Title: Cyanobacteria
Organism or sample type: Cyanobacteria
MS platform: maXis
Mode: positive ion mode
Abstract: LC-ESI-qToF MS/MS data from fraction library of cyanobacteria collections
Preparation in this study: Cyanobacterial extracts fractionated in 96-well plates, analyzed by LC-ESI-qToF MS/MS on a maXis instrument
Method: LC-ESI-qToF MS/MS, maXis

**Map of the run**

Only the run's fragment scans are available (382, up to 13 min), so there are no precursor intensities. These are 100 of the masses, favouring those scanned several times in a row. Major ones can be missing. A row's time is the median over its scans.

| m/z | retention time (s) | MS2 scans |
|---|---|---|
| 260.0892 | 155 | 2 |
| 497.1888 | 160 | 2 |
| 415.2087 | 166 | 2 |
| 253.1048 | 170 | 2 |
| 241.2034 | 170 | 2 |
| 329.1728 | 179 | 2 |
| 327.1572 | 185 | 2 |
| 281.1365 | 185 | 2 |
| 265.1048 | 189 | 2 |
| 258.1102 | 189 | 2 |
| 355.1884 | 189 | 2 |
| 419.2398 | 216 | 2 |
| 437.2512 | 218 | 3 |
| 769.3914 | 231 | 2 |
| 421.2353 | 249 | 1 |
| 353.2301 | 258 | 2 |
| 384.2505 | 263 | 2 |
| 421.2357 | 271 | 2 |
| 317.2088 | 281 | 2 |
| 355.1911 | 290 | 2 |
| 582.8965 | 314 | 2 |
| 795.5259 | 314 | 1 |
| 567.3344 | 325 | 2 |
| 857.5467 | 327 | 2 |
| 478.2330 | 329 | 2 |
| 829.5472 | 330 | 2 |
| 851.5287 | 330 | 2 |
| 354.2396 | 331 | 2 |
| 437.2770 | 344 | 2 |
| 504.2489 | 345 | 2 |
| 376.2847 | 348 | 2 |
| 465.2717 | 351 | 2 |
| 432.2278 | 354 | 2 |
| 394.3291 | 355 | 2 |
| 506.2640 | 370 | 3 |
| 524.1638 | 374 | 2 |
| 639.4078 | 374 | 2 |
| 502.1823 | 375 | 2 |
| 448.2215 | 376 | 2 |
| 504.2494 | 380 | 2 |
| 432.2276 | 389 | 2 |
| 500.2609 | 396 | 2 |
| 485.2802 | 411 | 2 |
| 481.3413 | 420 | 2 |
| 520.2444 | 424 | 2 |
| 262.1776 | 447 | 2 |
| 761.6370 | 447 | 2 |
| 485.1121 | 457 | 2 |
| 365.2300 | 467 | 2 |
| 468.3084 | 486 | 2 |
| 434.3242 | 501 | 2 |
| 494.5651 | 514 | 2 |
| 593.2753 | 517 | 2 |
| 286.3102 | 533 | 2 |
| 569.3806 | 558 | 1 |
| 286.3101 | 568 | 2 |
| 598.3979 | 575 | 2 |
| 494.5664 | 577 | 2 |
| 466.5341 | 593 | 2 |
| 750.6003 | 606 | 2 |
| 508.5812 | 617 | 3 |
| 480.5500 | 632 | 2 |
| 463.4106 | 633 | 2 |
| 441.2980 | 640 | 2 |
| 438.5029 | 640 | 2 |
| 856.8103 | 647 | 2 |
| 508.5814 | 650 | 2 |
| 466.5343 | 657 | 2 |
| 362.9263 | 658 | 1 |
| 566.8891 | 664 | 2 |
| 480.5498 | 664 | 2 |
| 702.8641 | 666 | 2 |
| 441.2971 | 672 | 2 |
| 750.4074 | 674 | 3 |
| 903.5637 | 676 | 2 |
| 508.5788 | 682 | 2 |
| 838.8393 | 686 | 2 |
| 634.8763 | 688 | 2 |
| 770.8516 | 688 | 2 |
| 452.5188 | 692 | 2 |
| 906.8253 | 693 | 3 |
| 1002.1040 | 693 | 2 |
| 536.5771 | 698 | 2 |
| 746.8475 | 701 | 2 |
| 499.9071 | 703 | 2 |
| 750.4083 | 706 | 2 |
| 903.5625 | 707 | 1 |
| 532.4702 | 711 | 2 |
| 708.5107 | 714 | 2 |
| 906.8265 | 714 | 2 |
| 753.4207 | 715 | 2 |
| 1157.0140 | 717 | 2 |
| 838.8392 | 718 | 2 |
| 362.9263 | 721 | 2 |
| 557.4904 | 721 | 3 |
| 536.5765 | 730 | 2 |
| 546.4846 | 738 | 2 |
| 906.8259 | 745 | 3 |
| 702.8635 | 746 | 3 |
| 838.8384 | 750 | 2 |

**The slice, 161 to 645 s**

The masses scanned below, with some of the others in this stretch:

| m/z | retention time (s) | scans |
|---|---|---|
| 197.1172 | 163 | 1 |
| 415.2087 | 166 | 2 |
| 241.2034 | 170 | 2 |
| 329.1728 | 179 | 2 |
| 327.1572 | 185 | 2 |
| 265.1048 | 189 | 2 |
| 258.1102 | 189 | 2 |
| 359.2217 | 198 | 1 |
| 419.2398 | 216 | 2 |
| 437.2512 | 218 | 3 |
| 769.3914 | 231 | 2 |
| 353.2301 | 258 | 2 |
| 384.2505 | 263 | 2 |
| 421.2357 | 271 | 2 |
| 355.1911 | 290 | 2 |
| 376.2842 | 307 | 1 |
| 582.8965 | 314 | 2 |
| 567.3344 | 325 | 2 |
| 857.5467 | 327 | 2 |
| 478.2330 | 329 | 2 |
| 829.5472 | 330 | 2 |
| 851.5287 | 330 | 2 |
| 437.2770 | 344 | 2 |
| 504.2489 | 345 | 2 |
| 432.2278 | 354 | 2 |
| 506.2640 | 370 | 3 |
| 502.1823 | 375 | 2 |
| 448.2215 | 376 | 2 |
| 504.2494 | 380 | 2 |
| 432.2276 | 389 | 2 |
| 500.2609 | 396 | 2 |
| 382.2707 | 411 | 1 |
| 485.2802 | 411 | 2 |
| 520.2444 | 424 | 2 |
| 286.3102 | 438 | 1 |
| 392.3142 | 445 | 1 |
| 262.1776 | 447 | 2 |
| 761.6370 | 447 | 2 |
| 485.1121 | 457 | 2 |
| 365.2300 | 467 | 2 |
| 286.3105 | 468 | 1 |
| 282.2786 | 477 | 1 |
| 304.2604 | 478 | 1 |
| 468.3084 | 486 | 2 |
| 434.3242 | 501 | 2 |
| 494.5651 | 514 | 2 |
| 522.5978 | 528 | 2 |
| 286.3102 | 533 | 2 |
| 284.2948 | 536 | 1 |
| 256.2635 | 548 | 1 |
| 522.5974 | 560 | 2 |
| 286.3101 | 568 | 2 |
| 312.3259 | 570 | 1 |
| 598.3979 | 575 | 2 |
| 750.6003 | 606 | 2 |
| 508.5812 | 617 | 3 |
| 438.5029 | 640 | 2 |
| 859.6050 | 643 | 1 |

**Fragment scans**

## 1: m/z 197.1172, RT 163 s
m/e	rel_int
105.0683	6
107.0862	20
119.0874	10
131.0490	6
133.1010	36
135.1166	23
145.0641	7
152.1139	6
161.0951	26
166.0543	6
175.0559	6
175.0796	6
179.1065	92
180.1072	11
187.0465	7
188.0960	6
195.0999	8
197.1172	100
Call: Ion formula C11H17O3+; adduct and structure open. Confidence 1.00.
Annotated peaks:
105.0683: C8H9+
107.0862: C8H11+
131.0490: C9H7O+
133.1010: C10H13+
135.1166: C10H15+
145.0641: C10H9O+
161.0951: C11H13O+
179.1065: C11H15O2+
197.1172: C11H17O3+ precursor
Chance of each structure for C11H16O3 [M+H]+:
Loliolide, CC1(C)CC(O)CC2(C)OC(=O)C=C12 (0.34)
CC1=CC(C)(C)C2C(O)OCC2C1=O (0.03)
none of these (0.63)

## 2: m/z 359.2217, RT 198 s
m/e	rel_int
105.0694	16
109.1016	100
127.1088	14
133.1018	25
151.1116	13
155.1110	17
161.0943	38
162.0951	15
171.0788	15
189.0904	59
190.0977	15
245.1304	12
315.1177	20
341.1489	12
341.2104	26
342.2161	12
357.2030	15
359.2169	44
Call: Ion formula C22H31O4+; adduct and structure open. Confidence 0.96.
Annotated peaks:
105.0694: C8H9+
109.1016: C8H13+
133.1018: C10H13+
151.1116: C10H15O+
161.0943: C11H13O+
171.0788: C12H11O+
189.0904: C12H13O2+
245.1304: C19H17+
341.2104: C22H29O3+

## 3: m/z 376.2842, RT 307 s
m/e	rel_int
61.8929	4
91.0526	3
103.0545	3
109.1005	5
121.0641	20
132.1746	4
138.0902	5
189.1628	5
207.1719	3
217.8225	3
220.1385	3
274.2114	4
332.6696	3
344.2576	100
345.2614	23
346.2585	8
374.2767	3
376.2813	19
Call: Ion C23H38NO3+, likely [M+H]+ of C23H37NO3; structure open. Confidence 0.92.
Annotated peaks:
109.1005: C8H13+
121.0641: C8H9O+
138.0902: C8H12NO+
189.1628: C14H21+
344.2576: C22H34NO2+
Chance of each structure for C23H37NO3 [M+H]+:
CCCCCCCC(CC=CCCC(=O)NCCc1ccc(O)cc1)OC (in silico) (0.11)
N-[2-(4-hydroxyphenyl)ethyl]-14-methoxytetradec-9-enamide, COCCCCC=CCCCCCCCC(=O)NCCc1ccc(O)cc1 (0.04)
none of these (0.85)

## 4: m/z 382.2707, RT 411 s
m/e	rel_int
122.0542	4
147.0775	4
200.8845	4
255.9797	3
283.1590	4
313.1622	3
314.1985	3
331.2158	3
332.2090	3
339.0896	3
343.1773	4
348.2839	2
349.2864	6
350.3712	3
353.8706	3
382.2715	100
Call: Ion formula C23H37NNaO2+; adduct and structure open. This ion alone may not settle the call.

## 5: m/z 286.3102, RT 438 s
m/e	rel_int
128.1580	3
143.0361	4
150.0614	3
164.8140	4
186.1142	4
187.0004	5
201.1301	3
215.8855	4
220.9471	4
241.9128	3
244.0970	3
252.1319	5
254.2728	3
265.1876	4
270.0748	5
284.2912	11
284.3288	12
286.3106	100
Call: Tentative composition C18H40NO+. This scan alone may not settle the call.

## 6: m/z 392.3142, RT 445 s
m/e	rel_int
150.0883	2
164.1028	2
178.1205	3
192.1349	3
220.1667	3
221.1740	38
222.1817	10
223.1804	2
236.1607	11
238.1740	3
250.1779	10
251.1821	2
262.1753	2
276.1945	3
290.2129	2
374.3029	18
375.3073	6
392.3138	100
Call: Tentative composition C24H42NO3+. This scan alone may not settle the call.

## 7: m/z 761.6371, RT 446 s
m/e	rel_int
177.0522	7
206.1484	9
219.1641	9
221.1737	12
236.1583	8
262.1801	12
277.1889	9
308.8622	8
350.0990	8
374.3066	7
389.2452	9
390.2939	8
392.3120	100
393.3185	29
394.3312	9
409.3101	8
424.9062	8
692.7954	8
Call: Tentative composition C44H86N2NaO6+. This scan alone may not settle the call. Confidence 0.78.
Annotated peaks:
221.1737: C11H25O4+
390.2939: C22H41NNaO3+

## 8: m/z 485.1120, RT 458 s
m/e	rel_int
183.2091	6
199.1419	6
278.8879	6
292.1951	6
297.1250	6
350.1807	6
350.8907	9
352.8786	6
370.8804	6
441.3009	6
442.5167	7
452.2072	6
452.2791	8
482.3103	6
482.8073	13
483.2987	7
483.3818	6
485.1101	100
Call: Tentative composition C23H21F3N2NaO3S+. This ion alone may not settle the call.

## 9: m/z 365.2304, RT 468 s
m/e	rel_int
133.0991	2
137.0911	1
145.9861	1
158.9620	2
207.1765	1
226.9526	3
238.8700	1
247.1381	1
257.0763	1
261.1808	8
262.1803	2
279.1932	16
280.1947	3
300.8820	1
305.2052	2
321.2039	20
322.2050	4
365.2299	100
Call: Ion C19H34NaO5+, likely [M+Na]+ of C19H34O5; structure open. Confidence 0.81.
Annotated peaks:
207.1765: C14H23O+
261.1808: C15H26NaO2+
305.2052: C17H30NaO3+
365.2299: C19H34NaO5+ precursor

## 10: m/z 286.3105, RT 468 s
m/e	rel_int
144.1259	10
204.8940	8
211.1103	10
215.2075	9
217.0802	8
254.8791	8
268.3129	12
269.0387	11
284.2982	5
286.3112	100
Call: Ion formula C18H40NO+; adduct and structure open. This scan alone may not settle the call.

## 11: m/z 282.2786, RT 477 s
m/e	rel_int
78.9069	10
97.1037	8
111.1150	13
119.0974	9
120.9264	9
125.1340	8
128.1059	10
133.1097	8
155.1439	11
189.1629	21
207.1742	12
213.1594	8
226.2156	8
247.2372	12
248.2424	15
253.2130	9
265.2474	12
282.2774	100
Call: Tentative composition C18H36NO+.

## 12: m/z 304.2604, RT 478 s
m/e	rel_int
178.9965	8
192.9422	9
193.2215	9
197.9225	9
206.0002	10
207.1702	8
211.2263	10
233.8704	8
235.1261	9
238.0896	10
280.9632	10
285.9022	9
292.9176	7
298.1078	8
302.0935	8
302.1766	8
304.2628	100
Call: Tentative composition C18H35NNaO+. This ion alone may not settle the call.

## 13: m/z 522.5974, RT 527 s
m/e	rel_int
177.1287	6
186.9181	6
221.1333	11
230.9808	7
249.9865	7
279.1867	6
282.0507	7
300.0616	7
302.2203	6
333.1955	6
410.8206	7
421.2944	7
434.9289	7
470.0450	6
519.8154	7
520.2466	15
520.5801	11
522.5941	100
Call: Tentative composition C36H76N+.

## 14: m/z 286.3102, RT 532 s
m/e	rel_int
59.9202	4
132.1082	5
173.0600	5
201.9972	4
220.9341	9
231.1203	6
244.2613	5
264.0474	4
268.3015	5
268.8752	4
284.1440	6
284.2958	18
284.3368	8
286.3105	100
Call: Tentative composition C18H40NO+.

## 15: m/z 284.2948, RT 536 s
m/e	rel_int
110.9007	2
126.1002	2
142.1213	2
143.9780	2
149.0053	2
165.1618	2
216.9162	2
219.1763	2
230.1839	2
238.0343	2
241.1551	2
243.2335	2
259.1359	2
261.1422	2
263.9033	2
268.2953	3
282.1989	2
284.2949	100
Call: Tentative composition C18H38NO+.

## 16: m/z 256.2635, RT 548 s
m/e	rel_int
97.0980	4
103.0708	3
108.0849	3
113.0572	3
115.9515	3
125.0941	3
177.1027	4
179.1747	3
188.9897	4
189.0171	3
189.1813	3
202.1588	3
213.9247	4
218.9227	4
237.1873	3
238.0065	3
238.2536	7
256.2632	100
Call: Tentative composition C16H34NO+.

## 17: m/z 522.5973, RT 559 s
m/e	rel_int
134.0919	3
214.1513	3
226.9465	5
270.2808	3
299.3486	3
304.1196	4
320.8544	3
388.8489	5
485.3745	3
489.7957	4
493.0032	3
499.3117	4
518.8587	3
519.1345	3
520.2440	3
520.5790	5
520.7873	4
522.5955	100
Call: Tentative composition C36H76N+.

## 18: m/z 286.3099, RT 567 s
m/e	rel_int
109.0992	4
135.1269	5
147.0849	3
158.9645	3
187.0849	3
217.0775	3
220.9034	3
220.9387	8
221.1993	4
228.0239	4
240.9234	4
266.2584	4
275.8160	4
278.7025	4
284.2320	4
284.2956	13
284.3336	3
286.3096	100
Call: Ion formula C18H40NO+; adduct and structure open. This scan alone may not settle the call.

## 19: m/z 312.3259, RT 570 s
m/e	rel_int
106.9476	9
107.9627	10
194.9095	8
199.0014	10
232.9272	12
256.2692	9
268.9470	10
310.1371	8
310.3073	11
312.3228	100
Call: Tentative composition C20H42NO+. This scan alone may not settle the call.

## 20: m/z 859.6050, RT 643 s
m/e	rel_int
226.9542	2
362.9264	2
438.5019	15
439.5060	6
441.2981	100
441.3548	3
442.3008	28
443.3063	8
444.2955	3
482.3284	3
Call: Ion formula C52H84NaO8+; adduct and structure open. Confidence 0.99. Class: Benzene and substituted derivatives.

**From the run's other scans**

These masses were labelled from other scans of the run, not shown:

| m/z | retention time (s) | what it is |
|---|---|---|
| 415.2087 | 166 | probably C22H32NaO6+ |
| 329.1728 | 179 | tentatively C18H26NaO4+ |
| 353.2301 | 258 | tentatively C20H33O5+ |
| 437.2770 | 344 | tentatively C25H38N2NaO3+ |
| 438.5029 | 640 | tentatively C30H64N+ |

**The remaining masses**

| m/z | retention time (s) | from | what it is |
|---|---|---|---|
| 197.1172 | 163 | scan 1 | C11H17O3+ |
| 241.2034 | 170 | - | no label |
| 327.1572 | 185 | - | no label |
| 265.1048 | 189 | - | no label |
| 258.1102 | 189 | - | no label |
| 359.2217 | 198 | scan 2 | C22H31O4+ |
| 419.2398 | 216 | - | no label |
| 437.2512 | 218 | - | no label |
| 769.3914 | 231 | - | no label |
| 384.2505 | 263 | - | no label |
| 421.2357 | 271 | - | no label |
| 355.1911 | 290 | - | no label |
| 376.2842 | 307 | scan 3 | probably C23H37NO3 [M+H]+ |
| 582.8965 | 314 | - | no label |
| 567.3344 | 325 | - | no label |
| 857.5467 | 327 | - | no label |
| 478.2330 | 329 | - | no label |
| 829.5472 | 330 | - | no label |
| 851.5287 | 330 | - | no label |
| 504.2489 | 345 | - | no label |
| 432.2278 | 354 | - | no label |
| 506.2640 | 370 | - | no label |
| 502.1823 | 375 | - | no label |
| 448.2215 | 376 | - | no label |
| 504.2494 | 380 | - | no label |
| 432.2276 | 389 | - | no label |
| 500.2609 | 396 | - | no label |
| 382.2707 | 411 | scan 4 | probably C23H37NNaO2+ |
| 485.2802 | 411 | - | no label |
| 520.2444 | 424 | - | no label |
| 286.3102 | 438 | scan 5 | tentatively C18H40NO+ |
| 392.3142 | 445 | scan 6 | tentatively C24H42NO3+ |
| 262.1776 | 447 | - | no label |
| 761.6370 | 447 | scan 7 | tentatively C44H86N2NaO6+ |
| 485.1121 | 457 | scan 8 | tentatively C23H21F3N2NaO3S+ |
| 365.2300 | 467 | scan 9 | probably C19H34O5 [M+Na]+ |
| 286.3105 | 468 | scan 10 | probably C18H40NO+ |
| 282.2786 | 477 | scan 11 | tentatively C18H36NO+ |
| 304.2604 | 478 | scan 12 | tentatively C18H35NNaO+ |
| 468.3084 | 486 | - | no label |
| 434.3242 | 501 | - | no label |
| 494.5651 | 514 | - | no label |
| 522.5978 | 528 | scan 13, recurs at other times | tentatively C36H76N+ (perhaps background, or a peak's tail) |
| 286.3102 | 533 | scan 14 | tentatively C18H40NO+ |
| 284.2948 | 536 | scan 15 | tentatively C18H38NO+ |
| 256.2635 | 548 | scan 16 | tentatively C16H34NO+ |
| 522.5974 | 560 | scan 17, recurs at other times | tentatively C36H76N+ (perhaps background, or a peak's tail) |
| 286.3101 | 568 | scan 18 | probably C18H40NO+ |
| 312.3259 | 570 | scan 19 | tentatively C20H42NO+ |
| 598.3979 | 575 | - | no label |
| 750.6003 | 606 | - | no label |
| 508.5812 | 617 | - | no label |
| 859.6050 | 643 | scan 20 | C52H84NaO8+ |